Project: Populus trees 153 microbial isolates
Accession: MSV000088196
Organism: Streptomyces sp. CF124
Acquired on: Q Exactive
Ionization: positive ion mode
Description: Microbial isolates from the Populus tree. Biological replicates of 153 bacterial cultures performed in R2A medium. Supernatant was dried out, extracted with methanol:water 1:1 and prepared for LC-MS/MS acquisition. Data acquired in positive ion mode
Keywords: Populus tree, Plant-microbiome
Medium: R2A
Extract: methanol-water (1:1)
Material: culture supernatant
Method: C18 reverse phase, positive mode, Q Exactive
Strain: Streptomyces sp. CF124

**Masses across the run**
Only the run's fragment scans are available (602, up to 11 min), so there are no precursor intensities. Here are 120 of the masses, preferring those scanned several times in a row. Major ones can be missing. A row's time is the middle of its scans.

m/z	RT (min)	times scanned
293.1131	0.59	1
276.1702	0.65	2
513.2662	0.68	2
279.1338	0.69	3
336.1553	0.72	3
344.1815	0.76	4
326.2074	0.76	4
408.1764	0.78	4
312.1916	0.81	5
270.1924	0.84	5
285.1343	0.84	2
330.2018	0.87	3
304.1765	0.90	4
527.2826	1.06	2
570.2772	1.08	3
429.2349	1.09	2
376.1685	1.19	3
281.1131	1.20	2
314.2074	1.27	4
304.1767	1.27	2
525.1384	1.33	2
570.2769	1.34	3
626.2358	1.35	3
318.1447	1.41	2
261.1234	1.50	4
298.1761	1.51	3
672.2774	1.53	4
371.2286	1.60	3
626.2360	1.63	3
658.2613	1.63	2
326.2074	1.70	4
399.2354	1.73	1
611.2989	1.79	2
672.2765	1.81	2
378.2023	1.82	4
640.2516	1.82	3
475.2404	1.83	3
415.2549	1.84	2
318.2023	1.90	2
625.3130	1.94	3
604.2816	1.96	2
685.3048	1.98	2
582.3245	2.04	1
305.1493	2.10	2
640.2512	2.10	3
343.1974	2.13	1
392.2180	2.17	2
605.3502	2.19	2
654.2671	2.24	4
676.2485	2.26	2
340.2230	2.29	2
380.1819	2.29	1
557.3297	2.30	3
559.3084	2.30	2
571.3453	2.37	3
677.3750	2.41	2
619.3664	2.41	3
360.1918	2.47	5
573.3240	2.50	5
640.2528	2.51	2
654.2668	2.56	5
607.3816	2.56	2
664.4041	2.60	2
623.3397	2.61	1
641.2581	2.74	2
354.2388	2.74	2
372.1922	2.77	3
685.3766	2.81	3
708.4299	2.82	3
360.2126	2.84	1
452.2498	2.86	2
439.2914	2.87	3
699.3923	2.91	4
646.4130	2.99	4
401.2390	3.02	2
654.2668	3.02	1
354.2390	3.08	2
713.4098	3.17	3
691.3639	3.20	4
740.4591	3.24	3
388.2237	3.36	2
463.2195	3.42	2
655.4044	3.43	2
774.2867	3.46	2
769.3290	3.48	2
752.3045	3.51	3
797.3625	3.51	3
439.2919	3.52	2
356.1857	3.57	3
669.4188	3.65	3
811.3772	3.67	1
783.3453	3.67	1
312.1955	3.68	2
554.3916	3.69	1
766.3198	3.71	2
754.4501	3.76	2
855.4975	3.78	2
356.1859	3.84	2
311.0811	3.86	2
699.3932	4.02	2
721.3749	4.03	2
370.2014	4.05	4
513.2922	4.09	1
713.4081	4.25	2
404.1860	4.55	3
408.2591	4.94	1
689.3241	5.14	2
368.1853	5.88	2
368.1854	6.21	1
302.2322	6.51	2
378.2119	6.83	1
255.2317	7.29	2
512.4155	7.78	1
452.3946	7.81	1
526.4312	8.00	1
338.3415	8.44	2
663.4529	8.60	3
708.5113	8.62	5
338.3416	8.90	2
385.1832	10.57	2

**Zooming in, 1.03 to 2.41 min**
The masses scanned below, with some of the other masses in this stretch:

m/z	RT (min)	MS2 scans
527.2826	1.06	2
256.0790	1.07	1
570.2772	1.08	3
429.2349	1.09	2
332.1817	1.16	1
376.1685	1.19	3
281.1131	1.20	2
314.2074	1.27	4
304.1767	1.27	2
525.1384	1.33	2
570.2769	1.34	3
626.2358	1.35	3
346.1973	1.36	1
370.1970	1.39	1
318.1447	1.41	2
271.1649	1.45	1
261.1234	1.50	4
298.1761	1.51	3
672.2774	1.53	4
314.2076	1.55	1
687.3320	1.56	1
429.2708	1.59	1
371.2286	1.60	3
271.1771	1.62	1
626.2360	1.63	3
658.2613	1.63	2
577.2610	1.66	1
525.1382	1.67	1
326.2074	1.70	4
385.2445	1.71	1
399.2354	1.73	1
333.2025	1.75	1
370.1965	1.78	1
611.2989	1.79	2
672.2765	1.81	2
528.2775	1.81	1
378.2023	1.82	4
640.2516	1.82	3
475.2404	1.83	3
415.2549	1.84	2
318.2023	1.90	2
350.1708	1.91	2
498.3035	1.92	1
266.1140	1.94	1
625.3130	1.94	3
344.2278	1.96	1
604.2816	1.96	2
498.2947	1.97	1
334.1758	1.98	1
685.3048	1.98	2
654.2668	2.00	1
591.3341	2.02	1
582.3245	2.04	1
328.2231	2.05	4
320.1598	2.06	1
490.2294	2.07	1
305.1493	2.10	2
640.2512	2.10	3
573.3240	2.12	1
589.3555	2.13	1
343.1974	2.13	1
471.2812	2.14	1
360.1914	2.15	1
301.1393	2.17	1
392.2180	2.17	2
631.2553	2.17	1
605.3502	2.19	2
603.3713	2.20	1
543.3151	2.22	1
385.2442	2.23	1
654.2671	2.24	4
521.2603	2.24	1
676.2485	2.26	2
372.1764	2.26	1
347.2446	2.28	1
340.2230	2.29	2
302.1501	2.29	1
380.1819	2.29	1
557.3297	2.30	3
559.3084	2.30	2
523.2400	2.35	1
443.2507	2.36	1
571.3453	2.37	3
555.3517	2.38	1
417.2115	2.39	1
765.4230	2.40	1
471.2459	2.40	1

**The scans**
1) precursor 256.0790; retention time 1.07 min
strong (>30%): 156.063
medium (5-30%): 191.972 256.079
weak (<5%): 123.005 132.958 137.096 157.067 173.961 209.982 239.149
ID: Best ion formula, uncertain: C9H15NNaO6+. Confidence 0.80.

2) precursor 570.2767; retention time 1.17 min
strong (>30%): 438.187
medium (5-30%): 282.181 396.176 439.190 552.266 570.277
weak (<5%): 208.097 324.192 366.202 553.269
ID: Neutral losses: H2O to 552.266. Ion C25H40N5O10+, likely [M+H]+ of C25H39N5O10; structure open. Confidence 0.80.
Possible structures for C25H39N5O10 [M+H]+ (probability): 16% CC(=O)N(O)CCCNC(=O)CC(O)(CC(=O)NCCCNCCCCNC(=O)c1cccc(O)c1O)C(=O)O (in silico); 84% not listed

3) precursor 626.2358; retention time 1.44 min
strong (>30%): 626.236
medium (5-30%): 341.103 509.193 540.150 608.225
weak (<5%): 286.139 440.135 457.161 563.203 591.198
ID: Neutral losses: H2O to 608.225, H2O + NH3 to 591.198. No confident formula. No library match.

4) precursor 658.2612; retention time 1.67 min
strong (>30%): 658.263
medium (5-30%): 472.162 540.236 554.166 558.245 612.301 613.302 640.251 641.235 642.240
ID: Neutral losses: NH3 to 641.235, H2O to 640.251. No confident formula. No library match.

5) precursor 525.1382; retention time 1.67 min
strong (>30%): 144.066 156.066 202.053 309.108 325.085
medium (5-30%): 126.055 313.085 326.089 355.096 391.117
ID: By mass alone: 156.066 C7H10NO3+, 144.066 C6H10NO3+, 126.055 C6H8NO2+. No confident formula. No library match.

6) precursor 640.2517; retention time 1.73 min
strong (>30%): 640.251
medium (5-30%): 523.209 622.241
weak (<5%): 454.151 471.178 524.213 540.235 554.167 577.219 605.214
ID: Neutral losses: H2O to 622.241, H2O + NH3 to 605.214. Formula candidates: C32H38N3O11+, score 0.08. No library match.

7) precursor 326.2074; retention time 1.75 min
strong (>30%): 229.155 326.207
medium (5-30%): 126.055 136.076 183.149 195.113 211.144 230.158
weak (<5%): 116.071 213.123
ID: Ion C16H28N3O4+, likely [M+H]+ of C16H27N3O4; structure open. Confidence 0.99. Likely class: Polypeptides.
Possible structures for C16H27N3O4 [M+H]+ (probability): 20% Pro-Ile-Pro, CCC(C)C(NC(=O)C1CCCN1)C(=O)N1CCCC1C(=O)O; 11% Pro-Pro-Ile, CCC(C)C(NC(=O)C1CCCN1C(=O)C1CCCN1)C(=O)O; 8% Pro-Leu-Pro, CC(C)CC(NC(=O)C1CCCN1)C(=O)N1CCCC1C(=O)O; 5% Pro-Pro-Leu, CC(C)CC(NC(=O)C1CCCN1C(=O)C1CCCN1)C(=O)O; 56% not listed

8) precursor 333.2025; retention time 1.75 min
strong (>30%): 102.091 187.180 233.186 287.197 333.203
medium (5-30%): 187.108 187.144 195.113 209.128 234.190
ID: Neutral losses: CH2O2 to 287.197, C6H10O4 to 187.144. By mass alone: 102.091 C5H12NO+. Formula candidates: C15H29N2O6+, score 0.41. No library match.

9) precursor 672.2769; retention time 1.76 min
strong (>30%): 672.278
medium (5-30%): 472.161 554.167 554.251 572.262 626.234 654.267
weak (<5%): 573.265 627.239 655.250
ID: Neutral losses: NH3 to 655.250, H2O to 654.267, C2H6O to 626.234. No confident formula. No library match.

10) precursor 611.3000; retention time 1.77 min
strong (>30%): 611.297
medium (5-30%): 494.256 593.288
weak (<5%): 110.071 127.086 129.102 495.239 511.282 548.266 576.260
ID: By mass alone: 129.102 C6H13N2O+, 127.086 C6H11N2O+, 110.071 C5H8N3+. Commonly read as 110.071 (histidine immonium), though other structures fit. No confident formula. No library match.

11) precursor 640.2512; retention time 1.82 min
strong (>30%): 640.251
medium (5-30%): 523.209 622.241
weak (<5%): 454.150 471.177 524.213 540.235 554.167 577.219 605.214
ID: Neutral losses: H2O to 622.241, H2O + NH3 to 605.214. Formula candidates: C32H38N3O11+, score 0.13. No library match.

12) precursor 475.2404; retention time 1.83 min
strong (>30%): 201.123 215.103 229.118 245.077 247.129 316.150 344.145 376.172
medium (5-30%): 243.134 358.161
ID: Ion C20H35N4O9+, likely [M+H]+ of C20H34N4O9; structure open. A better scan would help confirm this. Confidence 0.84.

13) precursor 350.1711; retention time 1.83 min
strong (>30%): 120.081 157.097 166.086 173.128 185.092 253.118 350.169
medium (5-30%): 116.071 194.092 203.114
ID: Assigned ions: 253.118 C12H17N2O4+, 185.092 C8H13N2O3+, 157.097 C7H13N2O2+, 120.081 C8H10N+. Tentatively Pro-Ser-Phe, O=C(O)C(Cc1ccccc1)NC(=O)C(CO)NC(=O)C1CCCN1 or a related isomer (C17H23N3O5, [M+H]+). Confidence 0.52. Likely class: Polypeptides.
Possible structures for C17H23N3O5 [M+H]+ (probability): 35% Pro-Ser-Phe, O=C(O)C(Cc1ccccc1)NC(=O)C(CO)NC(=O)C1CCCN1; 65% not listed

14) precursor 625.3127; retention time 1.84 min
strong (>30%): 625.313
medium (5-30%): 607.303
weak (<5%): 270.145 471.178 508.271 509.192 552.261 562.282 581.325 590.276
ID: Neutral losses: H2O to 607.303, H2O + NH3 to 590.276, CO2 to 581.325. No confident formula. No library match.

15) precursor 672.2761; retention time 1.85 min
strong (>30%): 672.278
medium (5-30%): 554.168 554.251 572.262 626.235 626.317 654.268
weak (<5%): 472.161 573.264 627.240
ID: Neutral losses: C2H6O to 626.235. No confident formula. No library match.

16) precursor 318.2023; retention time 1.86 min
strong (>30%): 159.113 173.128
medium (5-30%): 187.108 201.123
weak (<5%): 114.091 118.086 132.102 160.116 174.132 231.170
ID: Ion C14H28N3O5+, likely [M+H]+ of C14H27N3O5; structure open. Confidence 1.00. Likely class: Carboxylic acids and derivatives.
Possible structures for C14H27N3O5 [M+H]+ (probability): 25% Ser-Val-Leu, CC(C)CC(NC(=O)C(NC(=O)C(N)CO)C(C)C)C(=O)O; 12% Ser-Val-Ile, CCC(C)C(NC(=O)C(NC(=O)C(N)CO)C(C)C)C(=O)O; 63% not listed

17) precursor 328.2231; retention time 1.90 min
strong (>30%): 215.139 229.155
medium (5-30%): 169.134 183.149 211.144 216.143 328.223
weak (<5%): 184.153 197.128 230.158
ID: Ion C16H30N3O4+, likely [M+H]+ of C16H29N3O4; structure open. Confidence 1.00.
Possible structures for C16H29N3O4 [M+H]+ (probability): 28% Ile-Pro-Val, CCC(C)C(N)C(=O)N1CCCC1C(=O)NC(C(=O)O)C(C)C; 14% Leu-Pro-Val, CC(C)CC(N)C(=O)N1CCCC1C(=O)NC(C(=O)O)C(C)C; 8% Diprotin B, CC(C)CC(NC(=O)C1CCCN1C(=O)C(N)C(C)C)C(=O)O; 6% CCC(C)C(NC(=O)C1CCCN1C(=O)C(N)C(C)C)C(=O)O; 44% not listed

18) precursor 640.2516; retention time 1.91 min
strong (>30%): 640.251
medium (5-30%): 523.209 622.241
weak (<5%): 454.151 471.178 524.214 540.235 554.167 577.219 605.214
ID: Neutral losses: H2O to 622.241, H2O + NH3 to 605.214. No confident formula. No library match.

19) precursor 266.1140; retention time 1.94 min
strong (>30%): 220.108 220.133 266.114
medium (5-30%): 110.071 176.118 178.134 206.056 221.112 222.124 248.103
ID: Neutral losses: H2O to 248.103, CO2 to 222.124, CH2O2 to 220.108. Assigned product ions: 222.124 C11H16N3O2+, 220.108 C11H14N3O2+. Best ion formula, uncertain: C12H16N3O4+. Confidence 0.57.

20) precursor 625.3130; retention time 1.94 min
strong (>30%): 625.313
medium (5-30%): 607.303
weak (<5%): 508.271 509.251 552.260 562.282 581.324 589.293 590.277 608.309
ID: Neutral losses: H2O to 607.303, H2O + NH3 to 590.277, 2 H2O to 589.293, CO2 to 581.324. Formula candidates: C34H45N2O9+, score 0.45. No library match.

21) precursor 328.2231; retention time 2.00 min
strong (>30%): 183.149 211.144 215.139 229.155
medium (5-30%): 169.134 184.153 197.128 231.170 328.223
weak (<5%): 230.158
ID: Ion C16H30N3O4+, likely [M+H]+ of C16H29N3O4; structure open. Confidence 0.97.
Possible structures for C16H29N3O4 [M+H]+ (probability): 28% Ile-Pro-Val, CCC(C)C(N)C(=O)N1CCCC1C(=O)NC(C(=O)O)C(C)C; 14% Leu-Pro-Val, CC(C)CC(N)C(=O)N1CCCC1C(=O)NC(C(=O)O)C(C)C; 8% Diprotin B, CC(C)CC(NC(=O)C1CCCN1C(=O)C(N)C(C)C)C(=O)O; 6% CCC(C)C(NC(=O)C1CCCN1C(=O)C(N)C(C)C)C(=O)O; 44% not listed

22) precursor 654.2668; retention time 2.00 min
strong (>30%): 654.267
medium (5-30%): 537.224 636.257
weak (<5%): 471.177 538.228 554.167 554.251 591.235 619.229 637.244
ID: Neutral losses: H2O to 636.257, H2O + NH3 to 619.229. Formula candidates: C33H40N3O11+, score 0.15. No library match.

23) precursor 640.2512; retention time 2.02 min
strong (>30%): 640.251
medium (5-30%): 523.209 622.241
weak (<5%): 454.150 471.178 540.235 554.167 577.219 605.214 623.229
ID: Neutral losses: H2O to 622.241, H2O + NH3 to 605.214. Formula candidates: C32H38N3O11+, score 0.11. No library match.

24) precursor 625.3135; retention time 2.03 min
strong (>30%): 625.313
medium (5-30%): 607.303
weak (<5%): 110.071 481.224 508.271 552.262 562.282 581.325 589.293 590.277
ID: Neutral losses: H2O to 607.303, H2O + NH3 to 590.277, 2 H2O to 589.293, CO2 to 581.325. By mass alone: 110.071 C5H8N3+. Commonly read as 110.071 (histidine immonium), though other structures fit. Formula candidates: C34H45N2O9+, score 0.28. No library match.

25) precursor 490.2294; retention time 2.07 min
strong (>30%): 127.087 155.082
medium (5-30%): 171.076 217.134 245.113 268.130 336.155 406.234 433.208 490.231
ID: Ion C23H32N5O7+, likely [M+H]+ of C23H31N5O7; structure open. Confidence 0.90. Likely class: Polypeptides.

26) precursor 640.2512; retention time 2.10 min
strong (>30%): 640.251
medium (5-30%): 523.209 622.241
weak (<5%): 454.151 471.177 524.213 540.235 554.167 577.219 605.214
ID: Neutral losses: H2O to 622.241, H2O + NH3 to 605.214. Formula candidates: C32H38N3O11+, score 0.17. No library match.

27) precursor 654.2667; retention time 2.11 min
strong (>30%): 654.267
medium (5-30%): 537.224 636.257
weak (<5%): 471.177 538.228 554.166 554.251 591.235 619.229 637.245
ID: Neutral losses: H2O to 636.257, H2O + NH3 to 619.229. No confident formula. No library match.

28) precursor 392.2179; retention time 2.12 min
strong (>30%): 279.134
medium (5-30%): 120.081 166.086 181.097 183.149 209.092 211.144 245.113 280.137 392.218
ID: Fragment formulas: 279.134 C14H19N2O4+, 245.113 C10H17N2O5+. Tentatively Ile-Pro-Tyr, CCC(C)C(N)C(=O)N1CCCC1C(=O)NC(Cc1ccc(O)cc1)C(=O)O or a related isomer (C20H29N3O5, [M+H]+). Confidence 0.52. Likely class: Carboxylic acids and derivatives.
Possible structures for C20H29N3O5 [M+H]+ (probability): 16% Ile-Pro-Tyr, CCC(C)C(N)C(=O)N1CCCC1C(=O)NC(Cc1ccc(O)cc1)C(=O)O; 11% Leu-Pro-Tyr, CC(C)CC(N)C(=O)N1CCCC1C(=O)NC(Cc1ccc(O)cc1)C(=O)O; 73% not listed

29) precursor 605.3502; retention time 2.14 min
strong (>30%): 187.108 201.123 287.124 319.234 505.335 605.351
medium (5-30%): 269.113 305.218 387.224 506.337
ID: Tentatively NCCCCCN(O)C(=O)CCC(=O)NCCCCCN(O)C(=O)CCC(=O)NCCCCN(O)C(=O)CCC(=O)O or a related isomer (C26H48N6O10, [M+H]+). Confidence 0.52. Likely class: Fatty Acyls.
Possible structures for C26H48N6O10 [M+H]+ (probability): 32% NCCCCCN(O)C(=O)CCC(=O)NCCCCCN(O)C(=O)CCC(=O)NCCCCN(O)C(=O)CCC(=O)O; 16% NCCCCCN(O)C(=O)CCC(=O)NCCCCN(O)C(=O)CCC(=O)NCCCCCN(O)C(=O)CCC(=O)O; 13% NCCCCN(O)C(=O)CCC(=O)NCCCCCN(O)C(=O)CCC(=O)NCCCCCN(O)C(=O)CCC(=O)O; 39% not listed

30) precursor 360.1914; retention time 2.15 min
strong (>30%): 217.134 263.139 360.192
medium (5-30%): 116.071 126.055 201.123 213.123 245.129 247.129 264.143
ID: Tentatively Pro-Pro-Phe, O=C(O)C(Cc1ccccc1)NC(=O)C1CCCN1C(=O)C1CCCN1 or a related isomer (C19H25N3O4, [M+H]+). Confidence 0.55. Likely class: Polypeptides.

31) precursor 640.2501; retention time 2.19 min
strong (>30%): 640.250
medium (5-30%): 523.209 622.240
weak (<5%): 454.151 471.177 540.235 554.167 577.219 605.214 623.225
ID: Neutral losses: NH3 to 623.225, H2O to 622.240, H2O + NH3 to 605.214. Formula candidates: C32H38N3O11+, score 0.72; C33H42N3O6S2+, score 0.10. If right, neutral C32H37N3O11, [M+H]+. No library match.

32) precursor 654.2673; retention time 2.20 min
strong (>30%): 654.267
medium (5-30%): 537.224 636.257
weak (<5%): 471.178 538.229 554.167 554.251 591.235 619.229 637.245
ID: Neutral losses: H2O to 636.257, H2O + NH3 to 619.229. No confident formula. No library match.

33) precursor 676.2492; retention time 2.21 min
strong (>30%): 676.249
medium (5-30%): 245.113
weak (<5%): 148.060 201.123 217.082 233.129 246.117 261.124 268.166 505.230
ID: Formula candidates: C35H38N3O11+, score 0.13. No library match.

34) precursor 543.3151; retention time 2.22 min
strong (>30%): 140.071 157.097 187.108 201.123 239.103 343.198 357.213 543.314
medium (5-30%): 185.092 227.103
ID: Best ion formula, uncertain: C24H43N6O8+. A better scan would help confirm this. Confidence 0.73.

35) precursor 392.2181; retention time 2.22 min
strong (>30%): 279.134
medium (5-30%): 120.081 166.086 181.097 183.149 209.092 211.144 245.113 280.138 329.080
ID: Fragments: 279.134 C14H19N2O4+, 120.081 C8H10N+. Tentatively Ile-Pro-Tyr, CCC(C)C(N)C(=O)N1CCCC1C(=O)NC(Cc1ccc(O)cc1)C(=O)O or a related isomer (C20H29N3O5, [M+H]+). Confidence 0.51.

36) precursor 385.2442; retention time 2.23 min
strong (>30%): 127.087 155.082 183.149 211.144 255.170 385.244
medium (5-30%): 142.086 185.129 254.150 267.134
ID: Ion C18H33N4O5+, likely [M+H]+ of C18H32N4O5; structure open. Confidence 0.79.

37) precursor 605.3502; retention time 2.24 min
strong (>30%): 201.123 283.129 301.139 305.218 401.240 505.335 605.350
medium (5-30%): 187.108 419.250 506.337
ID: Tentatively NCCCCN(O)C(=O)CCC(=O)NCCCCCN(O)C(=O)CCC(=O)NCCCCCN(O)C(=O)CCC(=O)O or a related isomer (C26H48N6O10, [M+H]+). Confidence 0.52. Likely class: Fatty Acyls.
Possible structures for C26H48N6O10 [M+H]+ (probability): 28% NCCCCN(O)C(=O)CCC(=O)NCCCCCN(O)C(=O)CCC(=O)NCCCCCN(O)C(=O)CCC(=O)O; 24% NCCCCCN(O)C(=O)CCC(=O)NCCCCCN(O)C(=O)CCC(=O)NCCCCN(O)C(=O)CCC(=O)O; 6% NCCCCCN(O)C(=O)CCC(=O)NCCCCN(O)C(=O)CCC(=O)NCCCCCN(O)C(=O)CCC(=O)O; 42% not listed

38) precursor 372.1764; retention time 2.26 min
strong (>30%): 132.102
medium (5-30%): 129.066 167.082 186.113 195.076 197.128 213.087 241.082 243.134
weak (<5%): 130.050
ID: Neutral losses: C5H7NO3 to 243.134. Ion C16H26N3O7+, likely [M+H]+ of C16H25N3O7; structure open. Confidence 0.73.
Possible structures (probability): 5% Glu-Glu-Ile, CCC(C)C(NC(=O)C(CCC(=O)O)NC(=O)C(N)CCC(=O)O)C(=O)O as [M+H-H2O]+; 4% Glu-Glu-Leu, CC(C)CC(NC(=O)C(CCC(=O)O)NC(=O)C(N)CCC(=O)O)C(=O)O as [M+H-H2O]+; 4% CCC(C)C(NC(=O)C(CCC(=O)O)NC(=O)C1CCC(=O)N1)C(=O)O as [M+H]+ (in silico); 87% not listed

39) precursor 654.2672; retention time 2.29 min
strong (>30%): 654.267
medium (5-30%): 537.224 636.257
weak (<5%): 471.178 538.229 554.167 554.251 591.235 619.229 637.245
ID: Neutral losses: H2O to 636.257, H2O + NH3 to 619.229. Formula candidates: C33H40N3O11+, score 0.16. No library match.

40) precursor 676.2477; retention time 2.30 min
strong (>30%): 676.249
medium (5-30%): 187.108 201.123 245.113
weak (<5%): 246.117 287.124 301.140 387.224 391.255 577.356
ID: No confident formula. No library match.

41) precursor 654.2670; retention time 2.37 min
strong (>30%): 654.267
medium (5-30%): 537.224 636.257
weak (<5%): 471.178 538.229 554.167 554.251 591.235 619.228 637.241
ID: Neutral losses: NH3 to 637.241, H2O to 636.257. Formula candidates: C33H40N3O11+, score 0.20. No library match.

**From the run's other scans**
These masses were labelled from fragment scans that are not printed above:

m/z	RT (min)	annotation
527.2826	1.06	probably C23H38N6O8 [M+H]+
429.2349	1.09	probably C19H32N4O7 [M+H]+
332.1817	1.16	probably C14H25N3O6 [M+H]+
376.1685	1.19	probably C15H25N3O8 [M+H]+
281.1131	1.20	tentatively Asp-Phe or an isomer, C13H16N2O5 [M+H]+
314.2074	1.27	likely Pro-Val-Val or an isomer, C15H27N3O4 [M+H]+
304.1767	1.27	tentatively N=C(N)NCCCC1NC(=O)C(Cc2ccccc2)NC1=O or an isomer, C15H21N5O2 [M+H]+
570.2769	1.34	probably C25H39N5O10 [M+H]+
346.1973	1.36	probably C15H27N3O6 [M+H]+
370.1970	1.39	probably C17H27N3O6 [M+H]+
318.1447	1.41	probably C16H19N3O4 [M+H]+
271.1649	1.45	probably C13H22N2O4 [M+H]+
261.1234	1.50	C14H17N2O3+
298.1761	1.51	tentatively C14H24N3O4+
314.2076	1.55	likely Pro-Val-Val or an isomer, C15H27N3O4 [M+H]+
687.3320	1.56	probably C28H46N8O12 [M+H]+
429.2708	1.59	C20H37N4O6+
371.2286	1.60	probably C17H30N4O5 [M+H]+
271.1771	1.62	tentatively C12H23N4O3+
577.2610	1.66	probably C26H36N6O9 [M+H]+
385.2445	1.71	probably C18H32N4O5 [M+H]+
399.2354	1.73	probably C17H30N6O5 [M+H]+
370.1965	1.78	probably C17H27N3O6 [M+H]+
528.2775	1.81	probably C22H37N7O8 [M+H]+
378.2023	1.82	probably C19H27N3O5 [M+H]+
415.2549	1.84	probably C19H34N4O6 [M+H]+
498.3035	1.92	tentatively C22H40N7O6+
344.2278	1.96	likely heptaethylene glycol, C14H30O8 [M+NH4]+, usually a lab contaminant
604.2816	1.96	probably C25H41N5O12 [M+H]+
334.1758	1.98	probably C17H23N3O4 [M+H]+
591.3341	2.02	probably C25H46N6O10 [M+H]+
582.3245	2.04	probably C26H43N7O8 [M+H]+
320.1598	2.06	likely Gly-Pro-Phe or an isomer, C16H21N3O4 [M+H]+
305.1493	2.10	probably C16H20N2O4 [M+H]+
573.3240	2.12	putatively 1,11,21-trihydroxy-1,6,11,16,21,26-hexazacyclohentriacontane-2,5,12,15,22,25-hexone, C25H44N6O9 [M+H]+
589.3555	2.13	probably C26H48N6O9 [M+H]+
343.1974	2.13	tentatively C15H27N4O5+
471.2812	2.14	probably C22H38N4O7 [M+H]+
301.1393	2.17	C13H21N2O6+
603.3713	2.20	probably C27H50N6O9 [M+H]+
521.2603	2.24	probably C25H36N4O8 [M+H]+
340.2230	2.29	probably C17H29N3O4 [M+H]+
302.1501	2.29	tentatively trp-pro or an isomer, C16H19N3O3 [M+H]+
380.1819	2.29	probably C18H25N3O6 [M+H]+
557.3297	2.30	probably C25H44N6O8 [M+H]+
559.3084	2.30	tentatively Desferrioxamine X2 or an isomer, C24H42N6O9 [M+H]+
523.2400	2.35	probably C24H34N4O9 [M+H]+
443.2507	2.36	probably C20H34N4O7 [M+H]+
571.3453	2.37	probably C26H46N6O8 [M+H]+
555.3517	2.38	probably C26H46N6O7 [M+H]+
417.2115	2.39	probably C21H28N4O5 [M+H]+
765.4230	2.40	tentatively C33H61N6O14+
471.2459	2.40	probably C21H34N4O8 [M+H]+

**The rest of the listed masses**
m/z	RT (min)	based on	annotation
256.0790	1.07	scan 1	tentatively C9H15NNaO6+
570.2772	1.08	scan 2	probably C25H39N5O10 [M+H]+
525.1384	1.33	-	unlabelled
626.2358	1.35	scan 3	unlabelled
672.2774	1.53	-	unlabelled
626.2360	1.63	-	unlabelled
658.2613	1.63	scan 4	unlabelled
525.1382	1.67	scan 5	unlabelled
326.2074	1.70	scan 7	probably C16H27N3O4 [M+H]+
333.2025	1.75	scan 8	unlabelled
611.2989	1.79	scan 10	unlabelled
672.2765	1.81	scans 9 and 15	unlabelled
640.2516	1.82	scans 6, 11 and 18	unlabelled
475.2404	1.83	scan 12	probably C20H34N4O9 [M+H]+
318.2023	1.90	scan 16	probably C14H27N3O5 [M+H]+
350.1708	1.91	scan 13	tentatively Pro-Ser-Phe or an isomer, C17H23N3O5 [M+H]+
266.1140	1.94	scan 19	tentatively C12H16N3O4+
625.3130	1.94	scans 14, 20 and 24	unlabelled
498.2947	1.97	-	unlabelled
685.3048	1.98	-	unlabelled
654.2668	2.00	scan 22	unlabelled
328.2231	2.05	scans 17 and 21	probably C16H29N3O4 [M+H]+
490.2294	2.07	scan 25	probably C23H31N5O7 [M+H]+
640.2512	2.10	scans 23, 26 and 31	unlabelled
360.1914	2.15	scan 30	tentatively Pro-Pro-Phe or an isomer, C19H25N3O4 [M+H]+
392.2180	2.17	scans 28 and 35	tentatively Ile-Pro-Tyr or an isomer, C20H29N3O5 [M+H]+
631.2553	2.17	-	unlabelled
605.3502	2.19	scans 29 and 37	tentatively NCCCCCN(O)C(=O)CCC(=O)NCCCCCN(O)C(=O)CCC(=O)NCCCCN(O)C(=O)CCC(=O)O or an isomer, C26H48N6O10 [M+H]+
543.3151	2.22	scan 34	tentatively C24H43N6O8+
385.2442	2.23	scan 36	probably C18H32N4O5 [M+H]+
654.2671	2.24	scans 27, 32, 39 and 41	unlabelled
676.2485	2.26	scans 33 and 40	unlabelled
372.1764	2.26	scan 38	probably C16H25N3O7 [M+H]+
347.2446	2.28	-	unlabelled